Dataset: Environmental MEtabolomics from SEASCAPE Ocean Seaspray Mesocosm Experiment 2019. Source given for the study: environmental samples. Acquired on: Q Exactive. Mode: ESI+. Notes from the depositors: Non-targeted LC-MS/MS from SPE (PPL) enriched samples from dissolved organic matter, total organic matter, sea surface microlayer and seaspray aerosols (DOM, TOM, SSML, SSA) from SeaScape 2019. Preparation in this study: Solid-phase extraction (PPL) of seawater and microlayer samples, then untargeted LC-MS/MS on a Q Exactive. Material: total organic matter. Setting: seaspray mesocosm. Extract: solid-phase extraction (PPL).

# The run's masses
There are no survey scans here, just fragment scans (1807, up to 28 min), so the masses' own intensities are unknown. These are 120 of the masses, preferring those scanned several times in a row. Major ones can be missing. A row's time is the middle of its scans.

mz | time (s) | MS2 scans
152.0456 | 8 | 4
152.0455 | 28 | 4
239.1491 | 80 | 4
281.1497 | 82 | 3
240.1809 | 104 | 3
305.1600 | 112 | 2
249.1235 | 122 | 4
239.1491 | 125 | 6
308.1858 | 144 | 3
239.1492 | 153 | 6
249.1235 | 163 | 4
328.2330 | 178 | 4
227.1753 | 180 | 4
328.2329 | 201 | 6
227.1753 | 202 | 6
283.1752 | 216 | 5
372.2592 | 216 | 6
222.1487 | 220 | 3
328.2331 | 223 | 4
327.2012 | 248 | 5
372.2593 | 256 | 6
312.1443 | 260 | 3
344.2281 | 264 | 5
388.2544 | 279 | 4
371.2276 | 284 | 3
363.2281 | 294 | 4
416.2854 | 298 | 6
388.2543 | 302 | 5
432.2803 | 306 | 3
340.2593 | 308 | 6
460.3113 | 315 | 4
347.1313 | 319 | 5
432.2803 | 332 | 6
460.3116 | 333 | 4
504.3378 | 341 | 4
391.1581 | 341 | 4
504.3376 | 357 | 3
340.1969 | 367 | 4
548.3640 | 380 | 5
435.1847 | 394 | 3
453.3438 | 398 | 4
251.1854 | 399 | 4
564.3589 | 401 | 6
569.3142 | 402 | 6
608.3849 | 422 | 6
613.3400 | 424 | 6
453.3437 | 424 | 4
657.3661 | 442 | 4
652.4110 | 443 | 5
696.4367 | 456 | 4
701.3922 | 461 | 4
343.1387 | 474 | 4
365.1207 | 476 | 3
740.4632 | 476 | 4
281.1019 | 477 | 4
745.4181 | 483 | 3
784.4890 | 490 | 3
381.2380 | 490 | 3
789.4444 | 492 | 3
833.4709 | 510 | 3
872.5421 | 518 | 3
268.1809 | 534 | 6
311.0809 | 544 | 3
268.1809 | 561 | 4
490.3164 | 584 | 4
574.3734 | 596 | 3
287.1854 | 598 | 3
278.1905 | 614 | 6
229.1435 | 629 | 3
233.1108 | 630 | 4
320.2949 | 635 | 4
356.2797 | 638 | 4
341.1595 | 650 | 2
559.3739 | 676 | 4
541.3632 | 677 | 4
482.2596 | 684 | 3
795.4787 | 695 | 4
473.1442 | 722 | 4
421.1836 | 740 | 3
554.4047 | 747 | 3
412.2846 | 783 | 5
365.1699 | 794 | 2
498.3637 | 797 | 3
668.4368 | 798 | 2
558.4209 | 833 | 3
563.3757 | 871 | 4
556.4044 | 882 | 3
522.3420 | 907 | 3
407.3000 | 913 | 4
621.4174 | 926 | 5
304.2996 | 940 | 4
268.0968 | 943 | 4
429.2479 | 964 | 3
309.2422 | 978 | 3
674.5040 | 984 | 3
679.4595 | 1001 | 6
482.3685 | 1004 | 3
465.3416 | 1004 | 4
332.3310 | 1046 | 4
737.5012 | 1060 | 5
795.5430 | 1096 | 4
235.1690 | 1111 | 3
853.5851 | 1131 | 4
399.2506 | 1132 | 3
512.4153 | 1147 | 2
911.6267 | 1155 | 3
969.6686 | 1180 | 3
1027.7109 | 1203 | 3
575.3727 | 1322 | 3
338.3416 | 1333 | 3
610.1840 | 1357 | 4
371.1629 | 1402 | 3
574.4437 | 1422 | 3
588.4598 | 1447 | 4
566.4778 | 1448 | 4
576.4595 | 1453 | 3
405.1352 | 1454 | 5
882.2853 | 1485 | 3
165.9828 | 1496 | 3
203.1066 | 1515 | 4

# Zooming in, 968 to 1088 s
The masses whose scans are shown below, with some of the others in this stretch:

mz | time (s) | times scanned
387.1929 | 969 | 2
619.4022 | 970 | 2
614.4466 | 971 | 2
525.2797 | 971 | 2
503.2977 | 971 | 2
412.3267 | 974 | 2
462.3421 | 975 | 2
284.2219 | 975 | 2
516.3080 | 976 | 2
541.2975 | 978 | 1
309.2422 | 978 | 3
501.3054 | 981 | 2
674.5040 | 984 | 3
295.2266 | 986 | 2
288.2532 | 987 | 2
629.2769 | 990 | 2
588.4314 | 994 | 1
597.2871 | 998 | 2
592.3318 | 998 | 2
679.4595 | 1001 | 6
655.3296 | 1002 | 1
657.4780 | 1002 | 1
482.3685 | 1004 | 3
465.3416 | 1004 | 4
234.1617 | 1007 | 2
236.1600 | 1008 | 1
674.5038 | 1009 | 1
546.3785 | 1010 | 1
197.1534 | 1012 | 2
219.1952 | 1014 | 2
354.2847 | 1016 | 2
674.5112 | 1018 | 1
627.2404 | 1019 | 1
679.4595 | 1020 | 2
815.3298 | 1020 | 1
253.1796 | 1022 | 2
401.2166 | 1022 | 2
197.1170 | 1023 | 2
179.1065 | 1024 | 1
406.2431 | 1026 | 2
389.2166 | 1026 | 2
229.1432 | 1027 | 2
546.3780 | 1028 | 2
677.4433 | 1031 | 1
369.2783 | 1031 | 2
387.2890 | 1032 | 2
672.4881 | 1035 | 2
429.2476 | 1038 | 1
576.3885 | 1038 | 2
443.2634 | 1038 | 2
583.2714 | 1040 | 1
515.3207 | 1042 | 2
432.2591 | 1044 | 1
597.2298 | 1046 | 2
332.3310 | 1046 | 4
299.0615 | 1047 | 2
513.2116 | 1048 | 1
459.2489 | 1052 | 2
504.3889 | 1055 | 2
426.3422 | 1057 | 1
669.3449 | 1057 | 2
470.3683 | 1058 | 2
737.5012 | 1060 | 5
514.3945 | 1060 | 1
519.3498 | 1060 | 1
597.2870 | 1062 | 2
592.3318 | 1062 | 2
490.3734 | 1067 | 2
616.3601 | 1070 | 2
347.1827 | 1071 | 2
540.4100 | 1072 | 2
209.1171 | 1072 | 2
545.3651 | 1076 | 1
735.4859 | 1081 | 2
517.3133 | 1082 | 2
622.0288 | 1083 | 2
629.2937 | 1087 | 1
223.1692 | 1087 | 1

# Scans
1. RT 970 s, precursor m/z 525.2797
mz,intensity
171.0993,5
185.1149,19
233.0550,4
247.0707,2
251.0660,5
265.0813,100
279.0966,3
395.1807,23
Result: Likely formula C22H47O10P ([M+Na]+, ion C22H47NaO10P+).
Peak assignments:
- m/z 171.0993 C7H16NaO3+
- m/z 185.1149 C8H18NaO3+
- m/z 233.0550 C7H15NaO5P+
- m/z 251.0660 C7H17NaO6P+
- m/z 265.0813 C8H19NaO6P+
- m/z 395.1807 C15H33NaO8P+ (loss of C7H14O2)
Candidates for C22H47O10P [M+Na]+, with the chance of each:
- 0.19 CCCCOCCOCCOP(=O)(OCCOCCOCCC)OCCOCCOCCC (in silico)
- 0.81 something else

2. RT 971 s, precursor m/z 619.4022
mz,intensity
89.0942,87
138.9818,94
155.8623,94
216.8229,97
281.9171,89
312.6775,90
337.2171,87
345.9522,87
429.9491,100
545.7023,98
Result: The ion is C30H60NaO11+. This ion alone may not settle the call.

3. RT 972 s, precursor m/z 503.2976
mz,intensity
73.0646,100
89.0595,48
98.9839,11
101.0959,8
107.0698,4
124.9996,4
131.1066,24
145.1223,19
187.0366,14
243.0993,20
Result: Elutes with scan 1, and together they fit one molecule, C22H47O10P, as [M+Na]+ there and [M+H]+ here. That would make the ion C22H48O10P+.
Peak assignments:
- m/z 73.0646 C4H9O+
- m/z 89.0595 C4H9O2+
- m/z 98.9839 H4O4P+
- m/z 101.0959 C6H13O+
- m/z 131.1066 C7H15O2+
- m/z 145.1223 C8H17O2+
- m/z 187.0366 C4H12O6P+
- m/z 243.0993 C8H20O6P+

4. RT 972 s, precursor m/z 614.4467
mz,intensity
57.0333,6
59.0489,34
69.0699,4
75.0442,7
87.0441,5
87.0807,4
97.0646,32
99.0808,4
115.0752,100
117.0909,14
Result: Likely formula C30H60O11 ([M+NH4]+, ion C30H64NO11+).
Peak assignments:
- m/z 57.0333 C3H5O+
- m/z 59.0489 C3H7O+
- m/z 69.0699 C5H9+
- m/z 75.0442 C3H7O2+
- m/z 87.0441 C4H7O2+
- m/z 87.0807 C5H11O+
- m/z 97.0646 C6H9O+
- m/z 99.0808 C6H11O+
- m/z 115.0752 C6H11O2+
- m/z 117.0909 C6H13O2+
Candidates for C30H60O11 [M+NH4]+, with the chance of each:
- 0.13 CC(O)COC(C)COC(C)COC(C)COC(C)COC(C)COC(C)COC(C)COC(C)COCC1CO1 (in silico)
- 0.87 something else

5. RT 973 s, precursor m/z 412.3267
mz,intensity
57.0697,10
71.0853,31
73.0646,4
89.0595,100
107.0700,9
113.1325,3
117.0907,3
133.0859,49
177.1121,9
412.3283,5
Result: Likely formula C20H42O7 ([M+NH4]+, ion C20H46NO7+).
Peak assignments:
- m/z 57.0697 C4H9+
- m/z 71.0853 C5H11+
- m/z 73.0646 C4H9O+
- m/z 89.0595 C4H9O2+
- m/z 107.0700 C4H11O3+
- m/z 133.0859 C6H13O3+
- m/z 177.1121 C8H17O4+
- m/z 412.3283 precursor
Candidates for C20H42O7 [M+NH4]+, with the chance of each:
- 0.47 CCCCCCCCOCCOCCOCCOCCOCCOCCO
- 0.04 CCCCC(CC)COCCOCCOCCOCCOCCOCCO
- 0.49 something else

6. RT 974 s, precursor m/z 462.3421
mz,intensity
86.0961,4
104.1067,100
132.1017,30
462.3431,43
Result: The ion is C24H48NO7+.
Peak assignments:
- m/z 104.1067 C5H14NO+
- m/z 132.1017 C6H14NO2+
- m/z 462.3431 precursor

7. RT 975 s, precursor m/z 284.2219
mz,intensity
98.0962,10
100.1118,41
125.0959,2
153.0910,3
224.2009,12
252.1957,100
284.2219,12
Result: Likely formula C16H29NO3 ([M+H]+, ion C16H30NO3+).
Peak assignments:
- m/z 98.0962 C6H12N+ (loss of C10H18O3)
- m/z 100.1118 C6H14N+ (loss of C10H16O3)
- m/z 224.2009 C14H26NO+ (loss of C2H4O2)
- m/z 252.1957 C15H26NO2+ (loss of CH4O)
- m/z 284.2219 precursor
Candidates for C16H29NO3 [M+H]+, with the chance of each:
- 0.34 methyl 9-(azepan-1-yl)-9-oxononanoate, COC(=O)CCCCCCCC(=O)N1CCCCCC1
- 0.66 something else

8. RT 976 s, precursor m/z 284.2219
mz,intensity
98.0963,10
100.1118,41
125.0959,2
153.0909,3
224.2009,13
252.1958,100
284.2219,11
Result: Likely formula C16H29NO3 ([M+H]+, ion C16H30NO3+).
Peak assignments:
- m/z 98.0963 C6H12N+ (loss of C10H18O3)
- m/z 100.1118 C6H14N+ (loss of C10H16O3)
- m/z 224.2009 C14H26NO+ (loss of C2H4O2)
- m/z 252.1958 C15H26NO2+ (loss of CH4O)
- m/z 284.2219 precursor
Candidates for C16H29NO3 [M+H]+, with the chance of each:
- 0.34 methyl 9-(azepan-1-yl)-9-oxononanoate, COC(=O)CCCCCCCC(=O)N1CCCCCC1
- 0.66 something else

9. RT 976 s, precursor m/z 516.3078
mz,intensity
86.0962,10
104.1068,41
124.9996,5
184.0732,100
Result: lysophosphatidylcholine; LPC 18:4; C26H46NO7P; [M+H]+. Double-bond position and branching are not determined.
Peak assignments:
- m/z 86.0962 C5H12N+
- m/z 104.1068 C5H14NO+
- m/z 124.9996 C2H6O4P+
- m/z 184.0732 C5H15NO4P+

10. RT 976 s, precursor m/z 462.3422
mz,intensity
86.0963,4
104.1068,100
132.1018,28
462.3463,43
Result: The ion is C24H48NO7+.
Peak assignments:
- m/z 104.1068 C5H14NO+
- m/z 132.1018 C6H14NO2+
- m/z 462.3463 precursor

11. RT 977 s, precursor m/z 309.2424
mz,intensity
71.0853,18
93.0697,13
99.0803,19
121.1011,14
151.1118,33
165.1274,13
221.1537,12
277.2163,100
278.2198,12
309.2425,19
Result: The ion is C19H33O3+. Likely class: Fatty Acyls. May be an in-source fragment.
Peak assignments:
- m/z 71.0853 C5H11+
- m/z 93.0697 C7H9+
- m/z 99.0803 C6H11O+
- m/z 121.1011 C9H13+ (loss of C10H20O3)
- m/z 151.1118 C10H15O+ (loss of C9H18O2)
- m/z 165.1274 C11H17O+ (loss of C8H16O2)
- m/z 221.1537 C14H21O2+ (loss of C5H12O)
- m/z 277.2163 C18H29O2+ (loss of CH4O)
- m/z 309.2425 precursor

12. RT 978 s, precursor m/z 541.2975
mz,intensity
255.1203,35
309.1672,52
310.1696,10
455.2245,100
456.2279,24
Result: Likely formula C26H46O10 ([M+Na]+, ion C26H46NaO10+). This ion alone may not settle the call.
Peak assignments:
- m/z 255.1203 C11H20NaO5+
- m/z 309.1672 C15H26NaO5+
- m/z 455.2245 C21H36NaO9+ (loss of C5H10O)

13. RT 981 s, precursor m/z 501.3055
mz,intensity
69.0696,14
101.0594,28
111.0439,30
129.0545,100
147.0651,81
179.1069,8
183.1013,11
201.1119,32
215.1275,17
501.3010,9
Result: Ion formula probably C26H45O9+.
Peak assignments:
- m/z 69.0696 C5H9+
- m/z 101.0594 C5H9O2+
- m/z 111.0439 C6H7O2+
- m/z 129.0545 C6H9O3+
- m/z 147.0651 C6H11O4+
- m/z 179.1069 C11H15O2+
- m/z 183.1013 C10H15O3+
- m/z 201.1119 C10H17O4+
- m/z 215.1275 C11H19O4+
- m/z 501.3010 precursor

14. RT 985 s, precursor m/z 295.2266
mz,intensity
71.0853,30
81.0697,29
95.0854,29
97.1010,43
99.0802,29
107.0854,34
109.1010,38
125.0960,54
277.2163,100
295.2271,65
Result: The ion is C18H31O3+.
Peak assignments:
- m/z 71.0853 C5H11+
- m/z 81.0697 C6H9+
- m/z 95.0854 C7H11+
- m/z 97.1010 C7H13+ (loss of C11H18O3)
- m/z 99.0802 C6H11O+ (loss of C12H20O2)
- m/z 107.0854 C8H11+ (loss of C10H20O3)
- m/z 109.1010 C8H13+ (loss of C10H18O3)
- m/z 125.0960 C8H13O+ (loss of C10H18O2)
- m/z 277.2163 C18H29O2+ (loss of H2O)
- m/z 295.2271 precursor

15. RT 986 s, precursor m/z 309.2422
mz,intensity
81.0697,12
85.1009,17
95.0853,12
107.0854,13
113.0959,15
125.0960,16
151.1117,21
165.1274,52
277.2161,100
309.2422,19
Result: The ion is C19H33O3+. Likely class: Fatty Acyls.
Peak assignments:
- m/z 81.0697 C6H9+
- m/z 85.1009 C6H13+
- m/z 95.0853 C7H11+
- m/z 107.0854 C8H11+
- m/z 113.0959 C7H13O+ (loss of C12H20O2)
- m/z 125.0960 C8H13O+ (loss of C11H20O2)
- m/z 151.1117 C10H15O+ (loss of C9H18O2)
- m/z 165.1274 C11H17O+ (loss of C8H16O2)
- m/z 277.2161 C18H29O2+ (loss of CH4O)
- m/z 309.2422 precursor

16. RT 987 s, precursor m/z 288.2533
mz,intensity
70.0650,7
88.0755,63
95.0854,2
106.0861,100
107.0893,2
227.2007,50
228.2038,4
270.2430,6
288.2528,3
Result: [M+H]+ of Lauryl diethanolamide (C16H33NO3); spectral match. CCCCCCCCCCCC(=O)N(CCO)CCO The spectrum does not place double bonds or branches.
Peak assignments:
- m/z 70.0650 C4H8N+
- m/z 88.0755 C4H10NO+
- m/z 95.0854 C7H11+
- m/z 106.0861 C4H12NO2+ (loss of C12H22O)
- m/z 227.2007 C14H27O2+ (loss of C2H7NO)
- m/z 270.2430 C16H32NO2+ (loss of H2O)
- m/z 288.2528 precursor

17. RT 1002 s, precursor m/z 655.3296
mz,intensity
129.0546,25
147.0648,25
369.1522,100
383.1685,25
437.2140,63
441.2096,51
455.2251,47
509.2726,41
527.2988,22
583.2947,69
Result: Likely formula C31H52O13 ([M+Na]+, ion C31H52NaO13+). This scan alone may not settle the call.
Peak assignments:
- m/z 129.0546 C6H9O3+
- m/z 147.0648 C6H11O4+
- m/z 369.1522 C16H26NaO8+
- m/z 437.2140 C21H34NaO8+
- m/z 441.2096 C20H34NaO9+
- m/z 455.2251 C21H36NaO9+
- m/z 509.2726 C25H42NaO9+ (loss of C6H10O4)

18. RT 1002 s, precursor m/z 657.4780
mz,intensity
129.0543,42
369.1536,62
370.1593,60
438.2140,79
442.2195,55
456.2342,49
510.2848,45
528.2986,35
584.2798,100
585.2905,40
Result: The ion is C33H69O12+. This scan alone may not settle the call.

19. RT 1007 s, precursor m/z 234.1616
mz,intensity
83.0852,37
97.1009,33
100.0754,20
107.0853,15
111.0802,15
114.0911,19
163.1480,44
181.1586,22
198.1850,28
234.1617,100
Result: Ion formula probably C12H25ClNO+.
Peak assignments:
- m/z 83.0852 C6H11+ (loss of C6H14ClNO)
- m/z 97.1009 C7H13+ (loss of C5H12ClNO)
- m/z 100.0754 C5H10NO+ (loss of C7H15Cl)
- m/z 107.0853 C8H11+
- m/z 111.0802 C7H11O+
- m/z 114.0911 C6H12NO+ (loss of C6H13Cl)
- m/z 198.1850 C12H24NO+ (loss of HCl)
- m/z 234.1617 precursor

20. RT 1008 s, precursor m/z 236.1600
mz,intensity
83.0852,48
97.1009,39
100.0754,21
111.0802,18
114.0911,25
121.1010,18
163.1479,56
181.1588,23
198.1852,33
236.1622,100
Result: Fragments with one fitting formula: 163.1479 C12H19+, 114.0911 C6H12NO+, 111.0802 C7H11O+, 100.0754 C5H10NO+, 97.1009 C7H13+, 83.0852 C6H11+. No confident formula. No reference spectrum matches.

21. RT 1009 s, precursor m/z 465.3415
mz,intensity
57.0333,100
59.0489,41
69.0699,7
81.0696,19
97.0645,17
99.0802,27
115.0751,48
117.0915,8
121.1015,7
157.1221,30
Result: Likely formula C24H48O8 ([M+H]+, ion C24H49O8+). Likely class: Organooxygen compounds.
Peak assignments:
- m/z 57.0333 C3H5O+
- m/z 59.0489 C3H7O+
- m/z 69.0699 C5H9+
- m/z 81.0696 C6H9+
- m/z 97.0645 C6H9O+
- m/z 99.0802 C6H11O+
- m/z 115.0751 C6H11O2+
- m/z 117.0915 C6H13O2+
- m/z 121.1015 C9H13+
- m/z 157.1221 C9H17O2+
Candidates, with the chance of each:
- 0.16 C=CCOCC(C)OCC(C)OCC(C)OCC(C)OCC(C)OCC(C)OCC(C)O as [M+H]+ (in silico)
- 0.10 PPG (8), CC(O)COC(C)COC(C)COC(C)COC(C)COC(C)COC(C)COC(C)CO as [M+H-H2O]+
- 0.74 something else

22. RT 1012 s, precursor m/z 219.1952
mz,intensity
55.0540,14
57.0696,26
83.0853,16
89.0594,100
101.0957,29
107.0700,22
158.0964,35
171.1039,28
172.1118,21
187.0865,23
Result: Ion formula probably C12H27O3+.
Peak assignments:
- m/z 55.0540 C4H7+
- m/z 57.0696 C4H9+ (loss of C8H18O3)
- m/z 83.0853 C6H11+
- m/z 101.0957 C6H13O+ (loss of C6H14O2)
- m/z 107.0700 C4H11O3+ (loss of C8H16)

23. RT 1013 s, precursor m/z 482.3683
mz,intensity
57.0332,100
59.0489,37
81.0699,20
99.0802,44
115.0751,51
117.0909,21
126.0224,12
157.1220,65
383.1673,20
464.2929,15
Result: Comes out with scan 21, and the two masses fit one molecule, C24H48O8, as [M+H]+ there and [M+NH4]+ here. That would make the ion C24H52NO8+.
Peak assignments:
- m/z 57.0332 C3H5O+
- m/z 59.0489 C3H7O+
- m/z 81.0699 C6H9+
- m/z 99.0802 C6H11O+
- m/z 115.0751 C6H11O2+
- m/z 117.0909 C6H13O2+
- m/z 157.1220 C9H17O2+
Candidates for C24H48O8 [M+NH4]+, with the chance of each:
- 0.22 C=CCOCC(C)OCC(C)OCC(C)OCC(C)OCC(C)OCC(C)OCC(C)O (in silico)
- 0.78 something else

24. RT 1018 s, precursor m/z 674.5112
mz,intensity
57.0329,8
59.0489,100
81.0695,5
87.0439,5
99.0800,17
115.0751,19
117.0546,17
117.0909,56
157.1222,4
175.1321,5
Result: Candidate ion formulas, none certain: C37H73NO7P+, score 0.79. The first would be C37H72NO7P as [M+H]+. If C37H73NO7P+: peaks explained: 175.1321 C9H19O3+, 157.1222 C9H17O2+, 117.0909 C6H13O2+, 117.0546 C5H9O3+, 115.0751 C6H11O2+, 99.0800 C6H11O+, 87.0439 C4H7O2+, 81.0695 C6H9+, 59.0489 C3H7O+, 57.0329 C3H5O+. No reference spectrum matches.

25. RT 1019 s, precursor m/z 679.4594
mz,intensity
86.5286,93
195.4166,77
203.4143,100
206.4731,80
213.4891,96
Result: The ion is C33H68NaO12+. This ion alone may not settle the call.

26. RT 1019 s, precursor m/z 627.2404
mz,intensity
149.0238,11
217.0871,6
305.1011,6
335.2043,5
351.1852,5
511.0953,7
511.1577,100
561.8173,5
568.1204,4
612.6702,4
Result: Likely formula C31H40O12 ([M+Na]+, ion C31H40NaO12+). This scan alone may not settle the call.
Peak assignments:
- m/z 149.0238 C8H5O3+
- m/z 305.1011 C16H17O6+
- m/z 511.1577 C25H28NaO10+ (loss of C6H12O2)

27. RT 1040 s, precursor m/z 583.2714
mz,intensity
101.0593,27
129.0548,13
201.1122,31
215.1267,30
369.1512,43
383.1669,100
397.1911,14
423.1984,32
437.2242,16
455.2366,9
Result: Likely formula C27H44O12 ([M+Na]+, ion C27H44NaO12+). Likely class: Carboxylic acids and derivatives. This scan alone may not settle the call.
Peak assignments:
- m/z 101.0593 C5H9O2+
- m/z 129.0548 C6H9O3+
- m/z 201.1122 C10H17O4+
- m/z 215.1267 C11H19O4+
- m/z 369.1512 C16H26NaO8+
- m/z 383.1669 C17H28NaO8+
- m/z 423.1984 C20H32NaO8+ (loss of C7H12O4)

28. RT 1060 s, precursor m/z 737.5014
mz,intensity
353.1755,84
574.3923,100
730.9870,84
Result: The ion is C36H74NaO13+. This ion alone may not settle the call.

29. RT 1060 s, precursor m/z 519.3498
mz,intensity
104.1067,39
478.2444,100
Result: The ion is C25H52NaO9+. This ion alone may not settle the call.

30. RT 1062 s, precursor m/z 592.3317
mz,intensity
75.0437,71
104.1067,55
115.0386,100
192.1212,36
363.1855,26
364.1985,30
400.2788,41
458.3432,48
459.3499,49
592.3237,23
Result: The ion is C28H50NO12+. Likely class: Carboxylic acids and derivatives. This scan alone may not settle the call.
Peak assignments:
- m/z 75.0437 C3H7O2+
- m/z 115.0386 C5H7O3+

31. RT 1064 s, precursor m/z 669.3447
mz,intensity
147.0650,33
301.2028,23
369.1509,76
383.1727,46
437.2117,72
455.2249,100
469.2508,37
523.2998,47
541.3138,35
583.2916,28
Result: Ion formula probably C32H54NaO13+. This scan alone may not settle the call.

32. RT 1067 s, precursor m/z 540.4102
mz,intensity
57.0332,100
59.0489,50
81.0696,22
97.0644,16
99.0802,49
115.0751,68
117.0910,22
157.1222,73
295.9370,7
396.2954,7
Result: Likely formula C27H54O9 ([M+NH4]+, ion C27H58NO9+).
Peak assignments:
- m/z 57.0332 C3H5O+
- m/z 59.0489 C3H7O+
- m/z 81.0696 C6H9+
- m/z 97.0644 C6H9O+
- m/z 99.0802 C6H11O+
- m/z 115.0751 C6H11O2+
- m/z 117.0910 C6H13O2+
- m/z 157.1222 C9H17O2+
- m/z 396.2954 C19H42NO7+ (loss of C8H16O2)
Candidates for C27H54O9 [M+NH4]+, with the chance of each:
- 0.19 C=CCOCC(C)OCC(C)OCC(C)OCC(C)OCC(C)OCC(C)OCC(C)OCC(C)O (in silico)
- 0.03 C=CCOC(C)COC(C)COC(C)COC(C)COC(C)COC(C)COC(C)COC(C)CO (in silico)
- 0.78 something else

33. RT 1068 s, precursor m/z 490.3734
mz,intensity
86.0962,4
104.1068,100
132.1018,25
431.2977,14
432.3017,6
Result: [M+H]+ of C26H51NO7; probably LDGCC 16:0, CCCCCCCCCCCCCCCC(=O)OCC(O)COC(OCC[N+](C)(C)C)C(=O)[O-] or a near isomer.
Peak assignments:
- m/z 104.1068 C5H14NO+
- m/z 132.1018 C6H14NO2+

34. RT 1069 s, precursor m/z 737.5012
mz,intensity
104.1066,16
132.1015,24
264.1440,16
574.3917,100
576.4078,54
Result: The ion is C36H74NaO13+. This ion alone may not settle the call.

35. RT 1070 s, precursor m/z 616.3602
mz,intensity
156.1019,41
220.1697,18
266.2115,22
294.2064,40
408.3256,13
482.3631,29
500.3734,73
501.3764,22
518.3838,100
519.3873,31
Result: Neutral losses: H3PO4 to 518.3838. Fragments with one fitting formula: 156.1019 C8H14NO2+. No confident formula. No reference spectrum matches.

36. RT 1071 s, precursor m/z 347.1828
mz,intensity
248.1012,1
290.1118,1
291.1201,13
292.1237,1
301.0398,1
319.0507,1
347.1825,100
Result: Ion formula probably C18H28NaO5+.
Peak assignments:
- m/z 291.1201 C14H20NaO5+ (loss of C4H8)
- m/z 347.1825 precursor

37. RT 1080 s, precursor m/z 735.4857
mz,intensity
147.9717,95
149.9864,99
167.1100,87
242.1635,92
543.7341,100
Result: Ion formula probably C36H72NaO13+. This ion alone may not settle the call.

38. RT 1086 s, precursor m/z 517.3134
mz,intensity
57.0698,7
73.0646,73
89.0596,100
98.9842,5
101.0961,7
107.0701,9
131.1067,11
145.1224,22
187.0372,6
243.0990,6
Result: Ion formula probably C23H50O10P+.
Peak assignments:
- m/z 57.0698 C4H9+
- m/z 73.0646 C4H9O+
- m/z 89.0596 C4H9O2+
- m/z 98.9842 H4O4P+
- m/z 101.0961 C6H13O+
- m/z 107.0701 C4H11O3+
- m/z 131.1067 C7H15O2+
- m/z 145.1224 C8H17O2+
- m/z 187.0372 C4H12O6P+
- m/z 243.0990 C8H20O6P+

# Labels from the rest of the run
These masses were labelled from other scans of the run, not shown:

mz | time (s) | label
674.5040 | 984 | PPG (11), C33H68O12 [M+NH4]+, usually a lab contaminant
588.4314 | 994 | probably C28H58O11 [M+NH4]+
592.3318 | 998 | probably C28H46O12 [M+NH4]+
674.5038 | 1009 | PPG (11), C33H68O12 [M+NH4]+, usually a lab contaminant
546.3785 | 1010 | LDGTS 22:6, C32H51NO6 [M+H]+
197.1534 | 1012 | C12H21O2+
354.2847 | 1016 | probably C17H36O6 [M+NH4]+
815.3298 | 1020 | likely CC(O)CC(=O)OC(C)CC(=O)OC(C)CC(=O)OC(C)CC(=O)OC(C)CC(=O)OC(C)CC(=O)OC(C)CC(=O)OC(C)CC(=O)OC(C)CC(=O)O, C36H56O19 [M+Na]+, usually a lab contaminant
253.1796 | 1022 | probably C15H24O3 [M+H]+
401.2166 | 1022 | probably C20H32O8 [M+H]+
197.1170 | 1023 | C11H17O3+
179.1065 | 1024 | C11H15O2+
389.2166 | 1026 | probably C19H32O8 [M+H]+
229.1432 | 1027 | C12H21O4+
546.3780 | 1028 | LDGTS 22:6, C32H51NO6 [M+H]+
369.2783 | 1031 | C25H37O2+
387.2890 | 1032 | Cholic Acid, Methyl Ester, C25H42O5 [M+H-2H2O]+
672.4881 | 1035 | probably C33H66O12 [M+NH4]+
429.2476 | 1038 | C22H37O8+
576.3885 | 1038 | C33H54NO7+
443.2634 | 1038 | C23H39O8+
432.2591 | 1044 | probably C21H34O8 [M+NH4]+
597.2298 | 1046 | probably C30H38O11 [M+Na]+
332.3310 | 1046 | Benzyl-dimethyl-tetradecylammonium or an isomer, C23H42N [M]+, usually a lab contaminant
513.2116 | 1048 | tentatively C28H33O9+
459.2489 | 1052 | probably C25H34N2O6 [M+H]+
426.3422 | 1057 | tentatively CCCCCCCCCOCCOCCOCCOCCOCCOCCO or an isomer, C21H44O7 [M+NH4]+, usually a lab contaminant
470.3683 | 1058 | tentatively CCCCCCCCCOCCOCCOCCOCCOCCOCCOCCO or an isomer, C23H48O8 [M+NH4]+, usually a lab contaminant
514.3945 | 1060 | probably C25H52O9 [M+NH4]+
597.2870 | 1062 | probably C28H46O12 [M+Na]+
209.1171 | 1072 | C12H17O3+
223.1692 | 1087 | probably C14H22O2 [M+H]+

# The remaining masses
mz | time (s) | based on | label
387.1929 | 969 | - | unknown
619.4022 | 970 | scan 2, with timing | probably [M+Na]+ of the molecule that gives 614.4466 (C30H60O11)
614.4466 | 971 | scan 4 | probably C30H60O11 [M+NH4]+
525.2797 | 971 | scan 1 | probably C22H47O10P [M+Na]+
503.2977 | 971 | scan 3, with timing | probably [M+H]+ of the molecule that gives 525.2797 (C22H47O10P)
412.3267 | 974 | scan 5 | probably C20H42O7 [M+NH4]+
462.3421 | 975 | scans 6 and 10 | C24H48NO7+
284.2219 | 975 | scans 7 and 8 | probably C16H29NO3 [M+H]+
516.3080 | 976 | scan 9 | LPC 18:4, C26H46NO7P [M+H]+
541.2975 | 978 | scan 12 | probably C26H46O10 [M+Na]+
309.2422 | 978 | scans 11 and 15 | C19H33O3+
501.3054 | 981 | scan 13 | tentatively C26H45O9+
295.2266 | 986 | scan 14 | C18H31O3+
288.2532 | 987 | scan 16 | putatively Lauryl diethanolamide or an isomer, C16H33NO3 [M+H]+, usually a lab contaminant
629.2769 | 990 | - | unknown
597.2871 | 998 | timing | probably [M+Na]+ of the molecule that gives 592.3318 (C28H46O12)
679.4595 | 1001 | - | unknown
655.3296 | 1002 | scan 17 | probably C31H52O13 [M+Na]+
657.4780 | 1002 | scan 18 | probably C33H69O12+
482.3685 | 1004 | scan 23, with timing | probably [M+NH4]+ of the molecule that gives 465.3416 (C24H48O8)
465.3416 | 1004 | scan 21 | probably C24H48O8 [M+H]+
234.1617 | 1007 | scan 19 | tentatively C12H25ClNO+
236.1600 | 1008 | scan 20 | unknown
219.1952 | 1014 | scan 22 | tentatively C12H27O3+
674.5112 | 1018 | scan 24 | unknown
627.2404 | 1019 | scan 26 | probably C31H40O12 [M+Na]+
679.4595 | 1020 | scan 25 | probably C33H68NaO12+
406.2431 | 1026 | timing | probably [M+NH4]+ of the molecule that gives 389.2166 (C19H32O8)
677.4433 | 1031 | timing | probably [M+Na]+ of the molecule that gives 672.4881 (C33H66O12)
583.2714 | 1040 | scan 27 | probably C27H44O12 [M+Na]+
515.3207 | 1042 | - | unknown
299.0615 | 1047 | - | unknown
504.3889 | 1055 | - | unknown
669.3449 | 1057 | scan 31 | tentatively C32H54NaO13+
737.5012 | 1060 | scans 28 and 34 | probably C36H74NaO13+
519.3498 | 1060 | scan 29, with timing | probably [M+Na]+ of the molecule that gives 514.3945 (C25H52O9)
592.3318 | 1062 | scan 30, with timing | probably [M+NH4]+ of the molecule that gives 597.2870 (C28H46O12)
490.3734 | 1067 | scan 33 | likely LDGCC 16:0 or an isomer, C26H51NO7 [M+H]+
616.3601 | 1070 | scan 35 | unknown
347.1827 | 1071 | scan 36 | tentatively C18H28NaO5+
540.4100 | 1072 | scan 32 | probably C27H54O9 [M+NH4]+
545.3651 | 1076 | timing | probably [M+Na]+ of the molecule that gives 540.4100 (C27H54O9)
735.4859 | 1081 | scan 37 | tentatively C36H72NaO13+
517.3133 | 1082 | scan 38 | tentatively C23H50O10P+
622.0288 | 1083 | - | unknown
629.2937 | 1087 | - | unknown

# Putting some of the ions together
- At 971 s, 2 masses probably come from one molecule, C30H60O11: 614.4466 [M+NH4]+ and 619.4022 [M+Na]+.
- At 971 s, 2 masses probably come from one molecule, C22H47O10P: 525.2797 [M+Na]+ and 503.2977 [M+H]+.
- At 998 s, 2 masses probably come from one molecule, C28H46O12: 592.3318 [M+NH4]+ and 597.2871 [M+Na]+.
- At 1004 s, 2 masses probably come from one molecule, C24H48O8: 465.3416 [M+H]+ and 482.3685 [M+NH4]+.
- At 1026 s, 2 masses probably come from one molecule, C19H32O8: 389.2166 [M+H]+ and 406.2431 [M+NH4]+.
- At 1035 s, 2 masses probably come from one molecule, C33H66O12: 672.4881 [M+NH4]+ and 677.4433 [M+Na]+.
- At 1060 s, 2 masses probably come from one molecule, C25H52O9: 514.3945 [M+NH4]+ and 519.3498 [M+Na]+.
- At 1062 s, 2 masses probably come from one molecule, C28H46O12: 597.2870 [M+Na]+ and 592.3318 [M+NH4]+.
- At 1072 s, 2 masses probably come from one molecule, C27H54O9: 540.4100 [M+NH4]+ and 545.3651 [M+Na]+.